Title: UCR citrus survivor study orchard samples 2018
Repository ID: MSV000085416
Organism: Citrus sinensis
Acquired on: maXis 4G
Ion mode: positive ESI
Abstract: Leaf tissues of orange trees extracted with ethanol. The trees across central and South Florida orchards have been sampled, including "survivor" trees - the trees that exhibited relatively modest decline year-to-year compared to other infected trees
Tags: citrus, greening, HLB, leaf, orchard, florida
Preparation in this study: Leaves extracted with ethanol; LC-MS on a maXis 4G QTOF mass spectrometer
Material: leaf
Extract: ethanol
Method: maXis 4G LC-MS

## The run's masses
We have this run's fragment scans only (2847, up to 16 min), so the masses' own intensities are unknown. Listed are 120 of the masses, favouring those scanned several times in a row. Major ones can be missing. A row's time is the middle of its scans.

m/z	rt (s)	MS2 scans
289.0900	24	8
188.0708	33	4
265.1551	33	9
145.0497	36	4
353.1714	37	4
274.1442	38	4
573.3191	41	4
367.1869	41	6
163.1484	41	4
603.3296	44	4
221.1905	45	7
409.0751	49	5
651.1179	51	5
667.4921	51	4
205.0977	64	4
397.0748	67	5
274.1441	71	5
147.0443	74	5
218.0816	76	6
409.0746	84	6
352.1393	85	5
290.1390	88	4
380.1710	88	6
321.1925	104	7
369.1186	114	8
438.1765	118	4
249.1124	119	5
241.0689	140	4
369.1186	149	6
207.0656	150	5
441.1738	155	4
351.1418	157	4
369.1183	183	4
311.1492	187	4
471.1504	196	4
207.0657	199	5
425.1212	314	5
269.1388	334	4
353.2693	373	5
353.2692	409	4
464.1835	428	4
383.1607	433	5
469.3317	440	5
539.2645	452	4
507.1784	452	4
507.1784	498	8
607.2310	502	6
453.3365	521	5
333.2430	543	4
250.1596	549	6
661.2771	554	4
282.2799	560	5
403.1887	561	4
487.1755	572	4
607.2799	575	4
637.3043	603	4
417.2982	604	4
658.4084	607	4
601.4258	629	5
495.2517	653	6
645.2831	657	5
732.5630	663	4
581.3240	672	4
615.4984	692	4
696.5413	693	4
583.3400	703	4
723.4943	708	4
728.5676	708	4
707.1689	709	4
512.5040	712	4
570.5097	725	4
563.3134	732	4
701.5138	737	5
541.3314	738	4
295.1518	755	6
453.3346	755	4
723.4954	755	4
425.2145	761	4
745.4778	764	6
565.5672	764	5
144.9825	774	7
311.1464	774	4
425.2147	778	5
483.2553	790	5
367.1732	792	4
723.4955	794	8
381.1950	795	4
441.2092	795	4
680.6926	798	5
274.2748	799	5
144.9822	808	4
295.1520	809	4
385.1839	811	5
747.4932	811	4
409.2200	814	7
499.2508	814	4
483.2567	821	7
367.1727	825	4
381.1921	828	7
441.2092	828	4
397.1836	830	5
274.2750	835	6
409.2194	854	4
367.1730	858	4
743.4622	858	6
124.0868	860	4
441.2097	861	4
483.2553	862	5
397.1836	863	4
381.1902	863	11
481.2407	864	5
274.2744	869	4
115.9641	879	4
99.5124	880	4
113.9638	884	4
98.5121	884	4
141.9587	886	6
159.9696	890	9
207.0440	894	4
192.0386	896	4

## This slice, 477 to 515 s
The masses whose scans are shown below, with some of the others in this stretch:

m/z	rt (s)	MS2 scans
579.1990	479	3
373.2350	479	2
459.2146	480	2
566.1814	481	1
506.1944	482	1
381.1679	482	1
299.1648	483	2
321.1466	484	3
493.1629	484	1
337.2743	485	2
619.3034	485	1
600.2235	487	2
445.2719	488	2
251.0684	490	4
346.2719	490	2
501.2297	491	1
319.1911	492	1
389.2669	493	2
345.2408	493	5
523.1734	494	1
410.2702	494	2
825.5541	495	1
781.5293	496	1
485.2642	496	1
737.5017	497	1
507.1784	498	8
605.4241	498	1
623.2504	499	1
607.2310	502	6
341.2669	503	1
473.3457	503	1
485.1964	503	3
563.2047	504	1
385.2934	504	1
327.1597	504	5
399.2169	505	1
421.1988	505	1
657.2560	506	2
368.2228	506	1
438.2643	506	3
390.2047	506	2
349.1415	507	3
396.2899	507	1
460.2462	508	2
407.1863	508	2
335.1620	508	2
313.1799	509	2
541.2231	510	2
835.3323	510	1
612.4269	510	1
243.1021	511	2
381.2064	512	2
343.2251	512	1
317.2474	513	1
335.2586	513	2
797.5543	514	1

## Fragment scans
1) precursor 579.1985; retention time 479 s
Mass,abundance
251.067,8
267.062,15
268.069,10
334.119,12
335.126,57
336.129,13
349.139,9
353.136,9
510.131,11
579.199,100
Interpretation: Fragment formulas: 353.136 C19H22NaO5+, 335.126 C19H20NaO4+, 251.067 C14H12NaO3+. Likely formula C33H32O8 ([M+Na]+, ion C33H32NaO8+).
Candidates for C33H32O8 [M+Na]+, with the chance of each: C=CC(C)(C)c1c2c(c(OC3c4c(ccc5ccc(=O)oc45)OC(C)(C)C3O)c3ccc(=O)oc13)C=CC(C)(C)O2, p=0.09 | C=CC(C)(C)c1c2c(cc3ccc(=O)oc13)C(OC1c3c(ccc4ccc(=O)oc34)OC(C)(C)C1O)=CC(C)(C)O2, p=0.03 | something else, p=0.88

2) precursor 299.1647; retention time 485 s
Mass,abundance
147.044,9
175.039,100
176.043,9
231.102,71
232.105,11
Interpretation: Fragment formulas: 231.102 C14H15O3+, 175.039 C10H7O3+. Likely formula C19H22O3 ([M+H]+, ion C19H23O3+).
Candidates for C19H22O3 [M+H]+, with the chance of each: 8-(3',3'-dimethylallyl)-7-(3',3'-dimethylallyloxy)coumarin, CC(C)=CCOc1ccc2ccc(=O)oc2c1CC=C(C)C, p=0.26 | 7-(3-methylbut-2-enoxy)-6-(3-methylbut-2-enyl)chromen-2-one, CC(C)=CCOc1cc2oc(=O)ccc2cc1CC=C(C)C, p=0.04 | something else, p=0.70

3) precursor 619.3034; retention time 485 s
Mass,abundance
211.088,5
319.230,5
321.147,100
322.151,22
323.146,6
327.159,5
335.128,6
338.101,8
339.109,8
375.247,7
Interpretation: Comes out with scan 2, and together they fit one molecule, C19H22O3, as [M+H]+ there and [2M+Na]+ here. So this ion is probably C38H44NaO6+.

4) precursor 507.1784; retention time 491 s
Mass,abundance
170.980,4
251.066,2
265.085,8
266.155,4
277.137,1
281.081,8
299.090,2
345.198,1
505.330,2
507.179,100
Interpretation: Ion formula probably C30H28NaO6+. A better scan would help confirm this.

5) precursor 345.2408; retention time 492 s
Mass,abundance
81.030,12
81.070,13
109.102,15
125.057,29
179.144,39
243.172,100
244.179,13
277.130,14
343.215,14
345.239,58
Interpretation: Fragments: 243.172 C15H24NaO+, 179.144 C12H19O+, 125.057 C5H10NaO2+. Ion formula probably C20H34NaO3+.

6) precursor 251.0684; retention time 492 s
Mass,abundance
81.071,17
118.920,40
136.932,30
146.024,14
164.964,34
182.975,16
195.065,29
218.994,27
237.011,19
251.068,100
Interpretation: The ion is C14H12NaO3+. This ion alone may not settle the call. Much of the strong signal is not assigned to this ion.

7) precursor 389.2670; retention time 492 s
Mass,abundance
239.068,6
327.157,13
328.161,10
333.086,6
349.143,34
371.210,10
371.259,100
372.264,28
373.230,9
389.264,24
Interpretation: Ion formula probably C22H38NaO4+. A better scan would help confirm this.

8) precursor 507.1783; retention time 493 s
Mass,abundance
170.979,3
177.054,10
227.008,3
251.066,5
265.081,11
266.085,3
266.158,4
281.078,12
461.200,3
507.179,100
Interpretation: Ion formula probably C30H28NaO6+. A better scan would help confirm this.

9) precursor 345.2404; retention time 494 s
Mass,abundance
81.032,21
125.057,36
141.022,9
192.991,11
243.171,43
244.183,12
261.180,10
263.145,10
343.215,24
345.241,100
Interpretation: Peaks explained: 243.171 C15H24NaO+, 125.057 C5H10NaO2+. Ion formula probably C20H34NaO3+.

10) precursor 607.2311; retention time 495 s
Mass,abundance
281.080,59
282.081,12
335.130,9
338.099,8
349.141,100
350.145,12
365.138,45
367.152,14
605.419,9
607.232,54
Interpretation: Assigned product ions: 367.152 C20H24NaO5+, 365.138 C22H21O5+, 349.141 C20H22NaO4+. Ion formula probably C35H36NaO8+.

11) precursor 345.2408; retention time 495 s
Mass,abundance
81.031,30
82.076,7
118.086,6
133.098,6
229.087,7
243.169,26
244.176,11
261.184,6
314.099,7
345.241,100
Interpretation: Ion formula probably C20H34NaO3+. A better scan would help confirm this.

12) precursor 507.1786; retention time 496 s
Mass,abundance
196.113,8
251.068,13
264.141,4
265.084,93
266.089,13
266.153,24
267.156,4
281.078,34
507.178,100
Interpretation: Assigned product ions: 281.078 C15H14NaO4+, 265.084 C15H14NaO3+, 251.068 C14H12NaO3+. Ion formula probably C30H28NaO6+.

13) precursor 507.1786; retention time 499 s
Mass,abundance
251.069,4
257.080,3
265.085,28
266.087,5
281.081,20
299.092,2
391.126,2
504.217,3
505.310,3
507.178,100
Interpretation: Ion formula probably C30H28NaO6+. A better scan would help confirm this.

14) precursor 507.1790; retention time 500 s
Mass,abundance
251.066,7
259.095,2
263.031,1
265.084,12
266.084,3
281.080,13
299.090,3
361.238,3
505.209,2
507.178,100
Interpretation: Ion formula probably C30H28NaO6+. A better scan would help confirm this.

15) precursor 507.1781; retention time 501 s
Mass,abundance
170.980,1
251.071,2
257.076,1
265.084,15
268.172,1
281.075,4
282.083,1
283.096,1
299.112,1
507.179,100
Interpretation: Ion formula probably C30H28NaO6+. A better scan would help confirm this.

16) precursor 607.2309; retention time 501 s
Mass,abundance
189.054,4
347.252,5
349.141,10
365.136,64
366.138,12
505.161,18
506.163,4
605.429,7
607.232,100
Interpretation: Fragment formulas: 505.161 C30H26NaO6+, 365.136 C20H22NaO5+, 349.141 C20H22NaO4+. Ion formula probably C35H36NaO8+.

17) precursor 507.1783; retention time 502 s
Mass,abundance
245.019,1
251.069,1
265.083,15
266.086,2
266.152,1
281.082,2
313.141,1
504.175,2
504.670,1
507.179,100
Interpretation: Ion formula probably C30H28NaO6+.

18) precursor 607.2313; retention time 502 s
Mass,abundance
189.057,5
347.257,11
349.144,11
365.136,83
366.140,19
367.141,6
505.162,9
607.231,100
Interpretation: Fragments: 365.136 C20H22NaO5+, 349.144 C22H21O4+. Ion formula probably C35H36NaO8+.

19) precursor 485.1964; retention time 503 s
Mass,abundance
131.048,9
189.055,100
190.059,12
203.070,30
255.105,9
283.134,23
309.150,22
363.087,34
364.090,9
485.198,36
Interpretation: Assigned ions: 363.087 C21H15O6+, 283.134 C18H19O3+, 203.070 C12H11O3+, 189.055 C11H9O3+. Likely formula C30H28O6 ([M+H]+, ion C30H29O6+).

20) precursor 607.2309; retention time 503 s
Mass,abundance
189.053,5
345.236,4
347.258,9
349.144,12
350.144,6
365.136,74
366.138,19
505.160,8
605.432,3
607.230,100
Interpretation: Fragment formulas: 365.136 C20H22NaO5+, 349.144 C22H21O4+, 189.053 C9H10NaO3+. Ion formula probably C35H36NaO8+.

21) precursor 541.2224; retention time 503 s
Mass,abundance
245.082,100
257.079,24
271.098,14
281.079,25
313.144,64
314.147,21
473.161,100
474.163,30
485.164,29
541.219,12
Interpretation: Fragments: 473.161 C28H25O7+, 313.144 C19H21O4+, 245.082 C14H13O4+. Likely formula C33H32O7 ([M+H]+, ion C33H33O7+). Likely class: Coumarins and derivatives.

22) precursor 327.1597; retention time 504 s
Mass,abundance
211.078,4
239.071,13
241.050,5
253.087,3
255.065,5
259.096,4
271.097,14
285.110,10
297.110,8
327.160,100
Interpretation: Precursor loses C4H8 to 271.097, C5H8 to 259.096. Likely formula C20H22O4 ([M+H]+, ion C20H23O4+). A better scan would help confirm this.
Candidates for C20H22O4 [M+H]+, with the chance of each: Dentatin, C=CC(C)(C)c1c2c(c(OC)c3ccc(=O)oc13)C=CC(C)(C)O2, p=0.29 | C=CC(C)(C)c1c(OC)c2c(c3ccc(=O)oc13)OC(C)(C)C=C2, p=0.08 | something else, p=0.63

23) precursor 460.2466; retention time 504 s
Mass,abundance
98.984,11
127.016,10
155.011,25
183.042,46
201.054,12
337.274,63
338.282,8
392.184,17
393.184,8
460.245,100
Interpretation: Precursor loses C5H8 to 392.184. Ion formula probably C27H35NNaO4+. This ion alone may not settle the call.

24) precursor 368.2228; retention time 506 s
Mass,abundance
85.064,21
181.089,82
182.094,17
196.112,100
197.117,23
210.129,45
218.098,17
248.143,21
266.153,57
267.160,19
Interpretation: Assigned product ions: 210.129 C15H16N+, 196.112 C14H14N+, 85.064 C5H9O+. The ion is C23H30NO3+.

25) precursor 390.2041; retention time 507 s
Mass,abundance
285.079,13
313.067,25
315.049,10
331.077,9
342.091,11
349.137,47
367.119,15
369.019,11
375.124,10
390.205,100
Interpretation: The ion is C23H29NNaO3+. This ion alone may not settle the call.

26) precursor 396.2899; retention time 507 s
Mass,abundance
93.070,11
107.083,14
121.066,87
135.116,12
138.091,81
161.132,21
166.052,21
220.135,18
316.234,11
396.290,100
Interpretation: Likely formula C26H37NO2 ([M+H]+, ion C26H38NO2+).

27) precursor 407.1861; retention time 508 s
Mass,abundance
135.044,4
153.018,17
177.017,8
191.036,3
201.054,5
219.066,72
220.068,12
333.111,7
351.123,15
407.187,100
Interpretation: Assigned product ions: 351.123 C21H19O5+, 219.066 C12H11O4+, 153.018 C7H5O4+. Likely formula C25H26O5 ([M+H]+, ion C25H27O5+).
Candidates for C25H26O5 [M+H]+, with the chance of each: CC(C)=CCc1cccc(C2CC(=O)c3c(O)cc4c(c3O2)C=CC(C)(C)O4)c1O, p=0.08 | CC(C)=CCc1cc(C2CC(=O)c3c(O)cc4c(c3O2)C=CC(C)(C)O4)ccc1O, p=0.05 | something else, p=0.87

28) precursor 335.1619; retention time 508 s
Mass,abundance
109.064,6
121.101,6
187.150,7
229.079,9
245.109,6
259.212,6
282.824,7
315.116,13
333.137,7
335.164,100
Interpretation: The ion is C20H24NaO3+. This ion alone may not settle the call.

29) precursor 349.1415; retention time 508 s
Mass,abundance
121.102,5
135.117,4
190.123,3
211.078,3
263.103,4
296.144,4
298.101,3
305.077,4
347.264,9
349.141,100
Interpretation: Ion formula probably C20H22NaO4+. A better scan would help confirm this.

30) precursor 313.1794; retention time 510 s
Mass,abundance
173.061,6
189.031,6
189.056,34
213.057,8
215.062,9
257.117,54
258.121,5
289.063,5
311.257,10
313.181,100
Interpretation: Precursor loses C4H8 to 257.117. Assigned product ions: 257.117 C16H17O3+, 189.056 C11H9O3+, 173.061 C11H9O2+. Ion formula probably C20H25O3+.

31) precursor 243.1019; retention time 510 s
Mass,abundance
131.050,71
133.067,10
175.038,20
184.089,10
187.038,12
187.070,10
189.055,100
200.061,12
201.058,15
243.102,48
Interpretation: Precursor loses C5H8 to 175.038. Fragments: 189.055 C11H9O3+, 175.038 C10H7O3+, 131.050 C9H7O+. Likely formula C15H14O3 ([M+H]+, ion C15H15O3+).
Candidates, with the chance of each: Micromarin F, COc1ccc2ccc(=O)oc2c1CC=C(C)CO as [M+H-H2O]+, p=0.05 | Meranzin, COc1ccc2ccc(=O)oc2c1CC(O)C(C)(C)O as [M+H-2H2O]+, p=0.04 | Auraptenol, C=C(C)C(O)Cc1c(OC)ccc2ccc(=O)oc12 as [M+H-H2O]+, p=0.04 | something else, p=0.87

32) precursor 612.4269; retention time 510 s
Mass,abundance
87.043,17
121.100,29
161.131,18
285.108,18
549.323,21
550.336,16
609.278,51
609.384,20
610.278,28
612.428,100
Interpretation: Ion formula probably C37H58NO6+. Much of the strong signal is not assigned to this ion.

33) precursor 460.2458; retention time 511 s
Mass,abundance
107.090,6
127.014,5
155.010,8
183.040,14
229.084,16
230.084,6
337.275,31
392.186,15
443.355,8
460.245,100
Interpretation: Ion formula probably C27H35NNaO4+. This ion alone may not settle the call.

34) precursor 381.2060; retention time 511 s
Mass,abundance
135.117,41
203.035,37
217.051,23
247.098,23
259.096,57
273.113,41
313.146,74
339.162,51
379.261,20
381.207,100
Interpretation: Ion formula probably C24H29O4+. A better scan would help confirm this.

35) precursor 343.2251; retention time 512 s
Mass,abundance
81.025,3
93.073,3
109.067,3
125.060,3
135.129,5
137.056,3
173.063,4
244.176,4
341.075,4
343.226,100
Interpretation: Ion formula probably C20H32NaO3+. A better scan would help confirm this.

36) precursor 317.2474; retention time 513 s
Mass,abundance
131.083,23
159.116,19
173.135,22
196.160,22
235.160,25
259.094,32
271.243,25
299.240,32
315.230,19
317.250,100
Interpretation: Ion formula probably C21H33O2+. Much of the strong signal is not assigned to this ion.

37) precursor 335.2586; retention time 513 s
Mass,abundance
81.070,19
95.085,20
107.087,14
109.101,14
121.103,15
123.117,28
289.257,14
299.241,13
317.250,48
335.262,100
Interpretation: By mass alone: 123.117 C9H15+, 109.101 C8H13+, 95.085 C7H11+, 81.070 C6H9+.

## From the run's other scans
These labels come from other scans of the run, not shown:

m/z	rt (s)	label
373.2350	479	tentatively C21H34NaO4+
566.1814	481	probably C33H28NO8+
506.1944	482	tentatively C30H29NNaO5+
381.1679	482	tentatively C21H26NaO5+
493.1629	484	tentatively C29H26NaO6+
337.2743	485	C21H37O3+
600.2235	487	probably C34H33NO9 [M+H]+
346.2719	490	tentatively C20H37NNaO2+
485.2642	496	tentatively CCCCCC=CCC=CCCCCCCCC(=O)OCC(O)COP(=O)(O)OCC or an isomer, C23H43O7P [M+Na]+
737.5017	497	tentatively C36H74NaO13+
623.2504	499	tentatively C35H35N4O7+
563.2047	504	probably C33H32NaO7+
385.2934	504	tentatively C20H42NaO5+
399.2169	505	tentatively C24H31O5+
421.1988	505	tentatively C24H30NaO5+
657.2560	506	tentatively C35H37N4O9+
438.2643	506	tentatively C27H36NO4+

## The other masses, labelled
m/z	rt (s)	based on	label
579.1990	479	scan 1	probably C33H32O8 [M+Na]+
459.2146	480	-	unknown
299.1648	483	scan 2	probably C19H22O3 [M+H]+
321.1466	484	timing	probably [M+Na]+ of the molecule that gives 299.1648 (C19H22O3)
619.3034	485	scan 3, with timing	probably [2M+Na]+ of the molecule that gives 299.1648 (C19H22O3)
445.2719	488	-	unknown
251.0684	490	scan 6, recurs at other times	probably C14H12NaO3+ (the spectrum may be mixed) (perhaps background, or a peak's tail)
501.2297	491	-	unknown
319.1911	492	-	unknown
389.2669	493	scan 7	tentatively C22H38NaO4+
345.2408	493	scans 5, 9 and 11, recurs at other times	tentatively C20H34NaO3+ (perhaps background, or a peak's tail)
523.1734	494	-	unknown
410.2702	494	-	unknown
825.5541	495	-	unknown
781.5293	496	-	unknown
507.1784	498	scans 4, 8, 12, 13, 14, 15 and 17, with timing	probably [M+Na]+ of the molecule that gives 485.1964 (C30H28O6)
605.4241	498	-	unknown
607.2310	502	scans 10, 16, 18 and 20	tentatively C35H36NaO8+
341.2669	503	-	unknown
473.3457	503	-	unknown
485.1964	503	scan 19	probably C30H28O6 [M+H]+
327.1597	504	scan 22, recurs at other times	probably C20H22O4 [M+H]+ (perhaps background, or a peak's tail)
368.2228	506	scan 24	C23H30NO3+
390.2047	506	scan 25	probably C23H29NNaO3+
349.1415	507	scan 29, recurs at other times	tentatively C20H22NaO4+ (perhaps background, or a peak's tail)
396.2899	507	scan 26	probably C26H37NO2 [M+H]+
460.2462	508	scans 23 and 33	tentatively C27H35NNaO4+
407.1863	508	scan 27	probably C25H26O5 [M+H]+
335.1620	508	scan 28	probably C20H24NaO3+
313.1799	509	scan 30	tentatively C20H25O3+
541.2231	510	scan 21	probably C33H32O7 [M+H]+
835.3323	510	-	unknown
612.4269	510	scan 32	tentatively C37H58NO6+ (the spectrum may be mixed)
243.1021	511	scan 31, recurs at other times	probably C15H14O3 [M+H]+ (perhaps background, or a peak's tail)
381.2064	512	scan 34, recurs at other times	tentatively C24H29O4+ (perhaps background, or a peak's tail)
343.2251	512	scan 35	tentatively C20H32NaO3+
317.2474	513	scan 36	tentatively C21H33O2+ (the spectrum may be mixed)
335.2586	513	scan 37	unknown
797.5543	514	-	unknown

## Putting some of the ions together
- At 483 s, 3 masses probably come from one molecule, C19H22O3: 299.1648 [M+H]+, 321.1466 [M+Na]+ and 619.3034 [2M+Na]+.
- At 503 s, 2 masses probably come from one molecule, C30H28O6: 485.1964 [M+H]+ and 507.1784 [M+Na]+.